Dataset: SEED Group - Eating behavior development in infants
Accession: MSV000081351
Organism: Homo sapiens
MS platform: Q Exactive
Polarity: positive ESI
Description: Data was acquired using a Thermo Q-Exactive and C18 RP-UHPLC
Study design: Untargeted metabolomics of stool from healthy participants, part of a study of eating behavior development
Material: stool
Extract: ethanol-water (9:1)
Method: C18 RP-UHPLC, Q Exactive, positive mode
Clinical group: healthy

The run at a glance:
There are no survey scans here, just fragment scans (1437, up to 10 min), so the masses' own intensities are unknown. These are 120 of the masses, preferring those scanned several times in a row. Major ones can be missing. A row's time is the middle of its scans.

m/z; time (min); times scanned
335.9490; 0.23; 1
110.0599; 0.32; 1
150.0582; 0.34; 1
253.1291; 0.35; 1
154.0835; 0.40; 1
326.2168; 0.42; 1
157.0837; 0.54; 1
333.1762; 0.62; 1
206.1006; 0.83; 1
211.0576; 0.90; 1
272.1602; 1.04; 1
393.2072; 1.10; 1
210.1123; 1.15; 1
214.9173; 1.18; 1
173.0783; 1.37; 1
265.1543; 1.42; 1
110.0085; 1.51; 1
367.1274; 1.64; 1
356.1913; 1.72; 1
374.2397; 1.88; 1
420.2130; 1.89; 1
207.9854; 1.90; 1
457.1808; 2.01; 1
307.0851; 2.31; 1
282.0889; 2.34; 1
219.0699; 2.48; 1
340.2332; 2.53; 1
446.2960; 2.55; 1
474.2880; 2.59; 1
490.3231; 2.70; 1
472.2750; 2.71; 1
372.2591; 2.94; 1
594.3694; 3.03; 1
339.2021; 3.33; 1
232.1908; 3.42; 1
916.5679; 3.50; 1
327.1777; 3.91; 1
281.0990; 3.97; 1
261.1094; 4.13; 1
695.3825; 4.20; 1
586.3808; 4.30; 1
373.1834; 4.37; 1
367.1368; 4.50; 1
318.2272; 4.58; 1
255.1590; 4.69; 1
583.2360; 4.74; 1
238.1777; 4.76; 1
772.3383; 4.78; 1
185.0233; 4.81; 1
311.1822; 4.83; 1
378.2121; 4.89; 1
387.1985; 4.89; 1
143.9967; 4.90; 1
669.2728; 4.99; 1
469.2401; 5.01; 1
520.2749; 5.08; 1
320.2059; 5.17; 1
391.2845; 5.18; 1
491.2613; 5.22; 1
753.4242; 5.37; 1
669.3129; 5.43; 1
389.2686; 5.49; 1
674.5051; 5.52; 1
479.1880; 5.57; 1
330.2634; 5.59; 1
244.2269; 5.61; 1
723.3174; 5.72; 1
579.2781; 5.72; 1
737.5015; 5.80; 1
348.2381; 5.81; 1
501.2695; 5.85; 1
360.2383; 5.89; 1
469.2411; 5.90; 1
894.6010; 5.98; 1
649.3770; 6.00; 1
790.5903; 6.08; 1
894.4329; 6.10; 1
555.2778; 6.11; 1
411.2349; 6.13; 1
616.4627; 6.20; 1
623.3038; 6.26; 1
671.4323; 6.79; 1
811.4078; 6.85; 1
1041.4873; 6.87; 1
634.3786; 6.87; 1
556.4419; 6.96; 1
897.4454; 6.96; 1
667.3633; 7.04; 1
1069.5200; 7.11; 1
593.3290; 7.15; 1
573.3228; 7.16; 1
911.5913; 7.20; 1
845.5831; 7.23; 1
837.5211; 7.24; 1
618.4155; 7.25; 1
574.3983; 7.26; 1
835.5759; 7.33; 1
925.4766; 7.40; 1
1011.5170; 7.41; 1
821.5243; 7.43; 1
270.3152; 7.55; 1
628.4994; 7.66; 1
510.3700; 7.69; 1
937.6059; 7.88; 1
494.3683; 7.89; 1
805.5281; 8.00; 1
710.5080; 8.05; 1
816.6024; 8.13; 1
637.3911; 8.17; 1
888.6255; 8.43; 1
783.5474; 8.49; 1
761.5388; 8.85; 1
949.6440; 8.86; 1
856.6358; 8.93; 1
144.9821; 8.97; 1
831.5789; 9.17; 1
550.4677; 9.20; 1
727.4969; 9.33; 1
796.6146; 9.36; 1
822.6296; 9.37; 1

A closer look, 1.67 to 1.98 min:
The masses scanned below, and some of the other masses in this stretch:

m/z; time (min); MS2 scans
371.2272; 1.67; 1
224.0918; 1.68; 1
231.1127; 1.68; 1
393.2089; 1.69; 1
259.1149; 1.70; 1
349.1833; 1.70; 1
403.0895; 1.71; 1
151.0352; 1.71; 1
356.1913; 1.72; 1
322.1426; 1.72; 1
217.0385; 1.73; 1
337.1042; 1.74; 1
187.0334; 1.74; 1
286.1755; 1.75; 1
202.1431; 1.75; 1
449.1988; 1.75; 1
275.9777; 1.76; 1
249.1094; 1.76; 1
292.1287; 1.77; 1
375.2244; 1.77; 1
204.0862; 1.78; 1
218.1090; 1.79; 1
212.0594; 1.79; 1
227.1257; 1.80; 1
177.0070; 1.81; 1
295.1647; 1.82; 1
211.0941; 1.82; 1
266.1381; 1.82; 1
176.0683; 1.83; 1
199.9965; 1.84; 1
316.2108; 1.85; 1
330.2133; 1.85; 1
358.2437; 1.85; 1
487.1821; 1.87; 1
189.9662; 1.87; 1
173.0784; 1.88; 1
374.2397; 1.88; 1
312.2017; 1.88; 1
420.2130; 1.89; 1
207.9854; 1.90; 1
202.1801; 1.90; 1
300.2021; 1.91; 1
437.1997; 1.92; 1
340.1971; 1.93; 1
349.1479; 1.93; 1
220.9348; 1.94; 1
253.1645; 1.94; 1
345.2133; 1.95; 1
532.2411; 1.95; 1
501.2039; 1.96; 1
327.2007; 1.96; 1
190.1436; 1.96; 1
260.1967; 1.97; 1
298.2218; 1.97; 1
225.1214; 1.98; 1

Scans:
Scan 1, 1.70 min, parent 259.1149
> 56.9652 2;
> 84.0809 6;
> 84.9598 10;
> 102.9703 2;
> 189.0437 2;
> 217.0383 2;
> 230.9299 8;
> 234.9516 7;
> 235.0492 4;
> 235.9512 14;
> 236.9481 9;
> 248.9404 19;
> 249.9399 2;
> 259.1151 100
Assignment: Reads as inorganic or metal-containing ion.

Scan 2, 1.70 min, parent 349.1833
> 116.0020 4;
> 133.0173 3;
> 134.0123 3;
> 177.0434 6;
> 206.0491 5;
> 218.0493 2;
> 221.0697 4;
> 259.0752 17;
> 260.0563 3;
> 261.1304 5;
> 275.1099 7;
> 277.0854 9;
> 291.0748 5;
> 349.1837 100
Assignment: Probably not a sample metabolite as such: calcium adduct ion, CaC14H33N2O3S+.

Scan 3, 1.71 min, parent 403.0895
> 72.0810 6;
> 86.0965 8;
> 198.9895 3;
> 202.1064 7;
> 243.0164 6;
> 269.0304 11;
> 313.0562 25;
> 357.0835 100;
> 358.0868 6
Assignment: Neutral losses: CH2O2 to 357.0835. Low-mass fragments fit 86.0965 C5H12N+, 72.0810 C4H10N+. Tentative formulas, best first: C12H20N4NaO8S+ 0.15. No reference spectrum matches.

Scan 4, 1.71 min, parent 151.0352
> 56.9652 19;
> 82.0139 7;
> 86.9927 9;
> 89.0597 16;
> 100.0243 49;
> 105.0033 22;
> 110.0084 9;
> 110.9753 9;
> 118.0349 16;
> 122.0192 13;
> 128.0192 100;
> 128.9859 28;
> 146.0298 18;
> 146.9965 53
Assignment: Probably not a sample metabolite as such: magnesium adduct ion, MgC5H7N2O2+. This scan alone may not settle the call.

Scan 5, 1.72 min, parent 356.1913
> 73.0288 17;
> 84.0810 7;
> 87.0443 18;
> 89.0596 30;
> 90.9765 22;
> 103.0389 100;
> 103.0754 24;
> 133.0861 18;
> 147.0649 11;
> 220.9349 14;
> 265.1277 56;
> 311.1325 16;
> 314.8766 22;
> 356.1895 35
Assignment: Best ion formula, uncertain: C14H30NO9+.
Possible structures for C14H26O9 [M+NH4]+ (probability):
  CCOC(=O)COCCOCCOCCOCCOCC(=O)O: 0.11
  not listed: 0.89
Fragment ions:
  73.0288 C3H5O2+
  87.0443 C4H7O2+
  89.0596 C4H9O2+
  103.0389 C4H7O3+
  103.0754 C5H11O2+
  147.0649 C6H11O4+
  265.1277 C11H21O7+ (C3H9NO2 lost)
  311.1325 C12H23O9+ (C2H7N lost)
  356.1895 precursor

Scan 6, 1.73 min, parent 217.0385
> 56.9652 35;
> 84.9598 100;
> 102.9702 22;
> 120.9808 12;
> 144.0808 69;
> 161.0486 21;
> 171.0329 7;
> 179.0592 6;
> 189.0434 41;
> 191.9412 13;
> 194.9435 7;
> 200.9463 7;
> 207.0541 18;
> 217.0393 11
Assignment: Probably not a sample metabolite as such: calcium adduct ion, CaC7H13O5+.

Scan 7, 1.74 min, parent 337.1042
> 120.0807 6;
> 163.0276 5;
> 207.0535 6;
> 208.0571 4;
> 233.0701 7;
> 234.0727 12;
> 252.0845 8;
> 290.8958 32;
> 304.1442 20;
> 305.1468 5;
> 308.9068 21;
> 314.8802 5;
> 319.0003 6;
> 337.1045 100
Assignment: Low-mass fragments fit 120.0807 C8H10N+. Formula: undetermined. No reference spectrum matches.

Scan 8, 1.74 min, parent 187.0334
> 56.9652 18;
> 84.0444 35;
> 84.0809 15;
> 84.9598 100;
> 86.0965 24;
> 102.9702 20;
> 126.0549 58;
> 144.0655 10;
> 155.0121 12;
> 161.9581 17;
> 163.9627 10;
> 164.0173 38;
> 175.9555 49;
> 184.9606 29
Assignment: Low-mass fragments fit 84.0444 C4H6NO+. Formula: undetermined. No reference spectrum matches.

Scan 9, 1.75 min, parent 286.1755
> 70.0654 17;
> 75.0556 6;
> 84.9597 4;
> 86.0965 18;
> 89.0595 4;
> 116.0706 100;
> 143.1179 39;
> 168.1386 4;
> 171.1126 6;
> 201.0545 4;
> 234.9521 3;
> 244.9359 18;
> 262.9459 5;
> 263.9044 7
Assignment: Tentatively Ala-Val-Pro, CC(N)C(=O)NC(C(=O)N1CCCC1C(=O)O)C(C)C or a related isomer (C13H23N3O4, [M+H]+). Class: Carboxylic acids and derivatives.
Possible structures for C13H23N3O4 [M+H]+ (probability):
  Ala-Val-Pro, CC(N)C(=O)NC(C(=O)N1CCCC1C(=O)O)C(C)C: 0.44
  Val-Ala-Pro, CC(NC(=O)C(N)C(C)C)C(=O)N1CCCC1C(=O)O: 0.04
  CC(C)CC(N)C(=O)NCC(=O)N1CCCC1C(=O)O: 0.04
  not listed: 0.48
Fragment ions:
  70.0654 C4H8N+
  75.0556 C2H7N2O+
  86.0965 C5H12N+
  116.0706 C5H10NO2+
  143.1179 C7H15N2O+
  171.1126 C8H15N2O2+

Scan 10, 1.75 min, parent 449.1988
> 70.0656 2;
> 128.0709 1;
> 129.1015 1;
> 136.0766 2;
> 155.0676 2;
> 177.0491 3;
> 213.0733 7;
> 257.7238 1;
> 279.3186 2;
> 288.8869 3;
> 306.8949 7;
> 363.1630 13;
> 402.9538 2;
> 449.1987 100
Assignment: Best ion formula, uncertain: C19H30N4NaO7+. Another ion of the same compound would help confirm this.
Fragment ions:
  70.0656 C4H8N+
  128.0709 C6H10NO2+
  129.1015 C6H13N2O+
  136.0766 C8H10NO+
  155.0676 C6H12NaO3+
  177.0491 C3H10N2NaO5+
  213.0733 C8H14NaO5+
  363.1630 C15H24N4NaO5+ (C4H6O2 lost)
  449.1987 precursor

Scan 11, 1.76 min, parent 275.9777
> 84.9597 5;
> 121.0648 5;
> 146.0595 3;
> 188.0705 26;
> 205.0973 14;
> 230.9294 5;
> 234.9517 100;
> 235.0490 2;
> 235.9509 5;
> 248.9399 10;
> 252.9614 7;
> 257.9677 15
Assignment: Reads as inorganic or metal-containing ion.

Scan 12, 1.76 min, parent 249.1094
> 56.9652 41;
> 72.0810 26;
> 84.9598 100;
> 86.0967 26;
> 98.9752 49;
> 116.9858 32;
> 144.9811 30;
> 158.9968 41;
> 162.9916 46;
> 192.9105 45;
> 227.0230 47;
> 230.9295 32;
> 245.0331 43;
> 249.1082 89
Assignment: Low-mass fragments fit 86.0967 C5H12N+, 72.0810 C4H10N+. Formula: undetermined. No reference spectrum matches.

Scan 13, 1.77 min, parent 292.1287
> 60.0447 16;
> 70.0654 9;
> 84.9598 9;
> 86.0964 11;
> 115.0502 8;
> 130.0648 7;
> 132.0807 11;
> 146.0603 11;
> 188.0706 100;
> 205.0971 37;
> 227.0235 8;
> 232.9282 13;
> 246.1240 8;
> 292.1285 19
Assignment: Likely NC(CO)C(=O)NC(Cc1c[nH]c2ccccc12)C(=O)O or a close isomer (C14H17N3O4, [M+H]+). Class: Carboxylic acids and derivatives.
Fragment ions:
  60.0447 C2H6NO+
  70.0654 C4H8N+
  86.0964 C5H12N+
  115.0502 C4H7N2O2+
  130.0648 C9H8N+
  132.0807 C9H10N+
  146.0603 C9H8NO+
  188.0706 C11H10NO2+
  205.0971 C11H13N2O2+ (C3H5NO2 lost)
  246.1240 C13H16N3O2+ (CH2O2 lost)
  292.1285 precursor

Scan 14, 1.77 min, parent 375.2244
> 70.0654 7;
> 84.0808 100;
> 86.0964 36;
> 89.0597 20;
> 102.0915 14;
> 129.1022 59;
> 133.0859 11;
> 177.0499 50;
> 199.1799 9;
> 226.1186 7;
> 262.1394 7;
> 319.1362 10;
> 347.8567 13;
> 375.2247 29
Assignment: Low-mass fragments fit 129.1022 C6H13N2O+, 102.0915 C5H12NO+, 89.0597 C4H9O2+, 86.0964 C5H12N+, 84.0808 C5H10N+, 70.0654 C4H8N+. Formula: undetermined. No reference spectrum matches.

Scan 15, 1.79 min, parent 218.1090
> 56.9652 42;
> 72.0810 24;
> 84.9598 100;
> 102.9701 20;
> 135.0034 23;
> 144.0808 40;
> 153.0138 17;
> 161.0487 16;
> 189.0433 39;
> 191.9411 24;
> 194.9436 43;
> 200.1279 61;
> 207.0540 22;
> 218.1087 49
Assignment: Formula: undetermined. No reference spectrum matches.

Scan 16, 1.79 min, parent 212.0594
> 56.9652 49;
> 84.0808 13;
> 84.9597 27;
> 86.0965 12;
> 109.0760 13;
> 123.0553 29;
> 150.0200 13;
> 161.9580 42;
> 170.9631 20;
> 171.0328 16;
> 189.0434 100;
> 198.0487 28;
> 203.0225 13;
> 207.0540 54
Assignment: Low-mass fragments fit 123.0553 C6H7N2O+, 109.0760 C6H9N2+, 86.0965 C5H12N+, 84.0808 C5H10N+. Formula: undetermined. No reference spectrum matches.

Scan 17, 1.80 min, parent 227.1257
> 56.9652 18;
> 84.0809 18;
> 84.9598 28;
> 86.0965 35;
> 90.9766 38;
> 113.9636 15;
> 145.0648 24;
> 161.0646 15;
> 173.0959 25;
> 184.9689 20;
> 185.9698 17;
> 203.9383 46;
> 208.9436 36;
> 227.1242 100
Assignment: Low-mass fragments fit 86.0965 C5H12N+, 84.0809 C5H10N+. Formula: undetermined. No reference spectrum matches.

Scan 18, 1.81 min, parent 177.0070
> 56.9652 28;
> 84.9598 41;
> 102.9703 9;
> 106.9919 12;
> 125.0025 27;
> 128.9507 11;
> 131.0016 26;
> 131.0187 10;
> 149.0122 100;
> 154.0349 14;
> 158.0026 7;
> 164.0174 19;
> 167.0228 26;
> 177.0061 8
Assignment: Probably not a sample metabolite as such: calcium adduct ion, CaC4H9O5+.

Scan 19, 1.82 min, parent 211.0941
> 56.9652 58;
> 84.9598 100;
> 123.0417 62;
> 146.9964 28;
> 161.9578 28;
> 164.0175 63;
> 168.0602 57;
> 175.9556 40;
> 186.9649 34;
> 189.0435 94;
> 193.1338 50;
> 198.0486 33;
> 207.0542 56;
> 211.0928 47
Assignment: Formula: undetermined. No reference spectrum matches.

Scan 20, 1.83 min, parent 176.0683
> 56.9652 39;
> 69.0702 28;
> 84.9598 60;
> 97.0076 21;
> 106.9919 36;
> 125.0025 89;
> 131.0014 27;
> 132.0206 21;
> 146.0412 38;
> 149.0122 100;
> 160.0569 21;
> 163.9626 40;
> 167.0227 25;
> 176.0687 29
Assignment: Best ion formula, uncertain: C8H11NNaO2+. Another ion of the same compound would help confirm this. Some main peaks are unassigned, so the spectrum may be mixed.

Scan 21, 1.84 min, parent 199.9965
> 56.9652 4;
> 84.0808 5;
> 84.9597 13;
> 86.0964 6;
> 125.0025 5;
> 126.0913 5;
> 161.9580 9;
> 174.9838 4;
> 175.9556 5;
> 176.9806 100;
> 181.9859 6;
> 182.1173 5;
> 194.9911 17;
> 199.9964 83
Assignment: Reads as inorganic or metal-containing ion.

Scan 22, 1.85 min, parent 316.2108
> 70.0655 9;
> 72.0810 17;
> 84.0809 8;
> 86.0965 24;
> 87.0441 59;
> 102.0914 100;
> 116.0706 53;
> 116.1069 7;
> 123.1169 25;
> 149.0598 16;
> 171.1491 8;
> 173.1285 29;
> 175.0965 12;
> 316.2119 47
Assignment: Ion C16H30NO5+, likely [M+H]+ of C16H29NO5; structure open.
Possible structures for C16H29NO5 [M+H]+ (probability):
  COC(=O)CCC(=O)OCCN1C(C)(C)CC(O)CC1(C)C: 0.22
  CC1(C)CC(OC(=O)CCCC(=O)O)CC(C)(C)N1CCO (in silico): 0.09
  C=C(CC(=O)OC)OOCCN1C(C)(C)CC(O)CC1(C)C: 0.06
  not listed: 0.63
Fragment ions:
  70.0655 C4H8N+
  72.0810 C4H10N+
  84.0809 C5H10N+
  86.0965 C5H12N+
  87.0441 C4H7O2+
  102.0914 C5H12NO+
  116.0706 C5H10NO2+
  116.1069 C6H14NO+
  123.1169 C9H15+
  149.0598 C9H9O2+
  175.0965 C8H15O4+
  316.2119 precursor

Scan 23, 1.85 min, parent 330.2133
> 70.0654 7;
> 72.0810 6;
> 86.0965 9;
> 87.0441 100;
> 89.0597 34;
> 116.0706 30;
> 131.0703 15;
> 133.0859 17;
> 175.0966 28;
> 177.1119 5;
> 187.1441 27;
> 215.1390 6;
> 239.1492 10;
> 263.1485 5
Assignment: Best ion formula, uncertain: C13H32NO8+. Another ion of the same compound would help confirm this.
Fragment ions:
  70.0654 C4H8N+
  72.0810 C4H10N+
  86.0965 C5H12N+
  87.0441 C4H7O2+
  89.0597 C4H9O2+
  116.0706 C5H10NO2+
  131.0703 C6H11O3+
  175.0966 C8H15O4+
  177.1119 C8H17O4+
  239.1492 C10H23O6+ (C3H9NO2 lost)
  263.1485 C12H23O6+

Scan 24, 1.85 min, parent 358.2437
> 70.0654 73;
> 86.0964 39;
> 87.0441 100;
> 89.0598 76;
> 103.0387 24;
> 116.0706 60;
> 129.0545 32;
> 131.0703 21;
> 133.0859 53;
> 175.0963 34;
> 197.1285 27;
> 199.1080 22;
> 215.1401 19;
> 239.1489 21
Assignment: Low-mass fragments fit 131.0703 C6H11O3+, 129.0545 C6H9O3+, 116.0706 C5H10NO2+, 103.0387 C4H7O3+, 89.0598 C4H9O2+, 87.0441 C4H7O2+, 86.0964 C5H12N+, 70.0654 C4H8N+. Formula: undetermined. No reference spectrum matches.

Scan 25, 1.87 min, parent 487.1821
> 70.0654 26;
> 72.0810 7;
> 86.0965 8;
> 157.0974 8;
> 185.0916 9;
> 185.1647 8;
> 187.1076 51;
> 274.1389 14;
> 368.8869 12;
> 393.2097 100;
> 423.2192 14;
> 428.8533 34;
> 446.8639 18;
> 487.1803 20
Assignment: Low-mass fragments fit 157.0974 C7H13N2O2+, 86.0965 C5H12N+, 72.0810 C4H10N+, 70.0654 C4H8N+. Formula: undetermined. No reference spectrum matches.

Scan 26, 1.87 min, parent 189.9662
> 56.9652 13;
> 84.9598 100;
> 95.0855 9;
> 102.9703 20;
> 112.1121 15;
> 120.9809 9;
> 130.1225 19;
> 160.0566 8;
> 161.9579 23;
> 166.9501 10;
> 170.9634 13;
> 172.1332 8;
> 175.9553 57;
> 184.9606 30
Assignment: Reads as inorganic or metal-containing ion.

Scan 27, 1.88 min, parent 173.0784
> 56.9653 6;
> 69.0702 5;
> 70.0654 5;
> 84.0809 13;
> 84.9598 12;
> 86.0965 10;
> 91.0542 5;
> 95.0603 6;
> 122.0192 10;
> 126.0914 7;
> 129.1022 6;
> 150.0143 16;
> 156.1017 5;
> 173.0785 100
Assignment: Low-mass fragments fit 95.0603 C5H7N2+, 70.0654 C4H8N+. Formula: undetermined. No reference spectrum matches.

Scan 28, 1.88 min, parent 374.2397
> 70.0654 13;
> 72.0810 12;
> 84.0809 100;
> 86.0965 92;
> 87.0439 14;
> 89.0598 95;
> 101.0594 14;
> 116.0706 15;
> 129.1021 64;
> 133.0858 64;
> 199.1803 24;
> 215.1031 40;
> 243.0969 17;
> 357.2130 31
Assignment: Best ion formula, uncertain: C16H32N5O5+.
Possible structures for C16H31N5O5 [M+H]+ (probability):
  Lys-Asn-Ile, CCC(C)C(NC(=O)C(CC(N)=O)NC(=O)C(N)CCCCN)C(=O)O: 0.08
  Leu-Lys-Asn, CC(C)CC(N)C(=O)NC(CCCCN)C(=O)NC(CC(N)=O)C(=O)O: 0.05
  Lys-Leu-Asn, CC(C)CC(NC(=O)C(N)CCCCN)C(=O)NC(CC(N)=O)C(=O)O: 0.03
  not listed: 0.84
Fragment ions:
  70.0654 C4H8N+
  72.0810 C4H10N+
  84.0809 C5H10N+
  86.0965 C5H12N+
  87.0439 C4H7O2+
  89.0598 C4H9O2+
  101.0594 C5H9O2+
  116.0706 C5H10NO2+
  129.1021 C6H13N2O+
  199.1803 C11H23N2O+
  215.1031 C9H15N2O4+
  243.0969 C10H15N2O5+
  357.2130 C16H29N4O5+ (NH3 lost)

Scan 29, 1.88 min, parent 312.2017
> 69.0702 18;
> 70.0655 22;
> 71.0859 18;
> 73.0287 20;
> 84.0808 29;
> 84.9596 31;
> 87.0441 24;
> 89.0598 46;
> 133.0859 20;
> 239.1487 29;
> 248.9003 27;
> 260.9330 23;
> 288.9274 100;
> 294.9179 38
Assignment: Best ion formula, uncertain: C13H30NO7+.
Fragment ions:
  69.0702 C5H9+
  71.0859 C5H11+
  73.0287 C3H5O2+
  87.0441 C4H7O2+
  89.0598 C4H9O2+
  239.1487 C10H23O6+ (C3H7NO lost)

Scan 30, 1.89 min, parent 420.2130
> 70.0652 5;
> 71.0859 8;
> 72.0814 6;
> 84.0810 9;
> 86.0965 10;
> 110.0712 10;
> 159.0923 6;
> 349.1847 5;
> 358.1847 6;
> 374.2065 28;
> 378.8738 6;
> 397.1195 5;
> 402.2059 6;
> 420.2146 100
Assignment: Neutral losses: CH2O2 to 374.2065. Tentative formulas, best first: C21H30N3O6+ 0.85. Top candidate: [M+H]+ of C21H29N3O6. If C21H30N3O6+: peaks explained: 374.2065 C20H28N3O4+, 159.0923 C10H11N2+, 110.0712 C5H8N3+, 86.0965 C5H12N+, 84.0810 C5H10N+, 72.0814 C4H10N+, 71.0859 C5H11+, 70.0652 C4H8N+. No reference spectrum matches.

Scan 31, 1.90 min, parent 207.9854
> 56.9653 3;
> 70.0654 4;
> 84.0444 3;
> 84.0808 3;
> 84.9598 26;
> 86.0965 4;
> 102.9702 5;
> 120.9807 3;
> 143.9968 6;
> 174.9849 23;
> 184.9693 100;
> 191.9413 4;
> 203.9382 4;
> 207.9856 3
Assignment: Reads as inorganic or metal-containing ion.

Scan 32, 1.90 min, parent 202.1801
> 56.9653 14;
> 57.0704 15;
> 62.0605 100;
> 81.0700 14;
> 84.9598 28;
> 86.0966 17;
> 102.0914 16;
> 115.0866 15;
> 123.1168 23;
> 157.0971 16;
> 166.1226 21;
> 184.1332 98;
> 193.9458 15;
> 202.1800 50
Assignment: Ion C11H24NO2+, likely [M+H]+ of C11H23NO2; structure open.
Possible structures for C11H23NO2 [M+H]+ (probability):
  4-Hydroxy-1-(2-hydroxyethyl)-2,2,6,6-tetramethylpiperidine, CC1(C)CC(O)CC(C)(C)N1CCO: 0.16
  N-(2-hydroxyethyl)nonanamide, CCCCCCCCC(=O)NCCO: 0.07
  not listed: 0.77
Fragment ions:
  57.0704 C4H9+
  62.0605 C2H8NO+
  81.0700 C6H9+
  86.0966 C5H12N+
  102.0914 C5H12NO+
  123.1168 C9H15+
  202.1800 precursor

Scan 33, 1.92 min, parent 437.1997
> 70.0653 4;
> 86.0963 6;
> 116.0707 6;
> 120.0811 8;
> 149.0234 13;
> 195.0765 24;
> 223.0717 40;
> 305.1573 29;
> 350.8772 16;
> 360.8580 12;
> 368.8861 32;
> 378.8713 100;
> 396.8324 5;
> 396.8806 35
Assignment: Neutral losses: C5H8O4 to 305.1573. Low-mass fragments fit 120.0811 C8H10N+, 116.0707 C5H10NO2+, 86.0963 C5H12N+. Formula: undetermined. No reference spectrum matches.

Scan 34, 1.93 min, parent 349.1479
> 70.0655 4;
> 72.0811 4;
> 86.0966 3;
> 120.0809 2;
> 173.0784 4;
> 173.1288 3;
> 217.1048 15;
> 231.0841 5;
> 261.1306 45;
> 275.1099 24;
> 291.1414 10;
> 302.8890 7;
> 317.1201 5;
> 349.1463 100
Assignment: Neutral losses: C5H8O4 to 217.1048. Low-mass fragments fit 173.1288 C8H17N2O2+, 86.0966 C5H12N+, 72.0811 C4H10N+, 70.0655 C4H8N+. Formula: undetermined. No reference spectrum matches.

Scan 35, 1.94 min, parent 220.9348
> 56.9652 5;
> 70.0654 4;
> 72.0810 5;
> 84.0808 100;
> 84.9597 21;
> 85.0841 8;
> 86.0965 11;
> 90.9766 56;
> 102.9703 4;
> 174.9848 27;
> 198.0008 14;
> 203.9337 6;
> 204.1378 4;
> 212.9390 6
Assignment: Reads as inorganic or metal-containing ion. This scan alone may not settle the call.

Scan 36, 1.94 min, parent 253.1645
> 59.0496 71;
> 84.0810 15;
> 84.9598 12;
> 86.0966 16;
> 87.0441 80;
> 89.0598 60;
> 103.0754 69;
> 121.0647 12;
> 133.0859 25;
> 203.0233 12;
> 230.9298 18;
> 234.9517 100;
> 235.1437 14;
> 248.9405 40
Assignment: Low-mass fragments fit 103.0754 C5H11O2+, 89.0598 C4H9O2+, 86.0966 C5H12N+, 84.0810 C5H10N+, 59.0496 C3H7O+. Formula: undetermined. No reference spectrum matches.

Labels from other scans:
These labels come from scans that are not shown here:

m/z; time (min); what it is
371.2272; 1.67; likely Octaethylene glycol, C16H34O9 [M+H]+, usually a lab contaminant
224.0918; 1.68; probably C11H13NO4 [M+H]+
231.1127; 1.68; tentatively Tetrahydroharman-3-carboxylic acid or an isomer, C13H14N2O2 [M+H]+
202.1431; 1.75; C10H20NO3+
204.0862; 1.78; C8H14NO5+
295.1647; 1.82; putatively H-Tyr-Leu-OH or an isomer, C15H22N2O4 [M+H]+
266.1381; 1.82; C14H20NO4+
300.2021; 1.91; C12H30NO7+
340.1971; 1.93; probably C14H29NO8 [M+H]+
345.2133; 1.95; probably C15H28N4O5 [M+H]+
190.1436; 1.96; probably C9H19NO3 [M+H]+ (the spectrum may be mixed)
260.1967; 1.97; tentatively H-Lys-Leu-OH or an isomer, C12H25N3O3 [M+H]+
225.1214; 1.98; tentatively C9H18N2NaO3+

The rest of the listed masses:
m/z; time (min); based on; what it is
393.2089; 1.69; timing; probably [M+Na]+ of the molecule that gives 371.2272 (likely Octaethylene glycol), usually a lab contaminant
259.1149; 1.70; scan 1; probably an inorganic or metal-containing ion
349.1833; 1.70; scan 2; probably a calcium adduct ion
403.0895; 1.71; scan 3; unknown
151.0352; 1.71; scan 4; probably a magnesium adduct ion
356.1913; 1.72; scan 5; tentatively C14H30NO9+
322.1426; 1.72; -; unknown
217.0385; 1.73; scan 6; probably a calcium adduct ion
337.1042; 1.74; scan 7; unknown
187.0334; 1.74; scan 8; unknown
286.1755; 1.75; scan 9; tentatively Ala-Val-Pro or an isomer, C13H23N3O4 [M+H]+
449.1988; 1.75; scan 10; tentatively C19H30N4NaO7+
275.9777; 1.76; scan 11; probably an inorganic or metal-containing ion
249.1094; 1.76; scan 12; unknown
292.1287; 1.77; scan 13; likely NC(CO)C(=O)NC(Cc1c[nH]c2ccccc12)C(=O)O or an isomer, C14H17N3O4 [M+H]+
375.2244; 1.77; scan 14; unknown
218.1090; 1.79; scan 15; unknown
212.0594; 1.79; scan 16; unknown
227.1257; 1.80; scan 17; unknown
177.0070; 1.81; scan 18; probably a calcium adduct ion
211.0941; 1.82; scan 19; unknown
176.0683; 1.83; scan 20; tentatively C8H11NNaO2+ (the spectrum may be mixed)
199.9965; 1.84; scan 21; probably an inorganic or metal-containing ion
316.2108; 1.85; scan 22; probably C16H29NO5 [M+H]+
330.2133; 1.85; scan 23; tentatively C13H32NO8+
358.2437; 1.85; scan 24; unknown
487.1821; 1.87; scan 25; unknown
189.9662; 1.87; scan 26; probably an inorganic or metal-containing ion
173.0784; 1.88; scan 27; unknown
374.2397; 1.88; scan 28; tentatively C16H32N5O5+
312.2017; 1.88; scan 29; tentatively C13H30NO7+
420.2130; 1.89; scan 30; unknown
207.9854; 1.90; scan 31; probably an inorganic or metal-containing ion
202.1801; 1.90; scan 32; probably C11H23NO2 [M+H]+
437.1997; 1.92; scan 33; unknown
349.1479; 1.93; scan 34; unknown
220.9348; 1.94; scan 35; probably an inorganic or metal-containing ion
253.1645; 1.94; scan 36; unknown
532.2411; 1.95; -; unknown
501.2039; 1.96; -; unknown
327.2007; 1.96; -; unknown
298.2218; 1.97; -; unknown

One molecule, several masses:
- At 1.67 min, 2 masses probably come from one molecule, likely Octaethylene glycol (C16H34O9), usually a lab contaminant: 371.2272 [M+H]+ and 393.2089 [M+Na]+.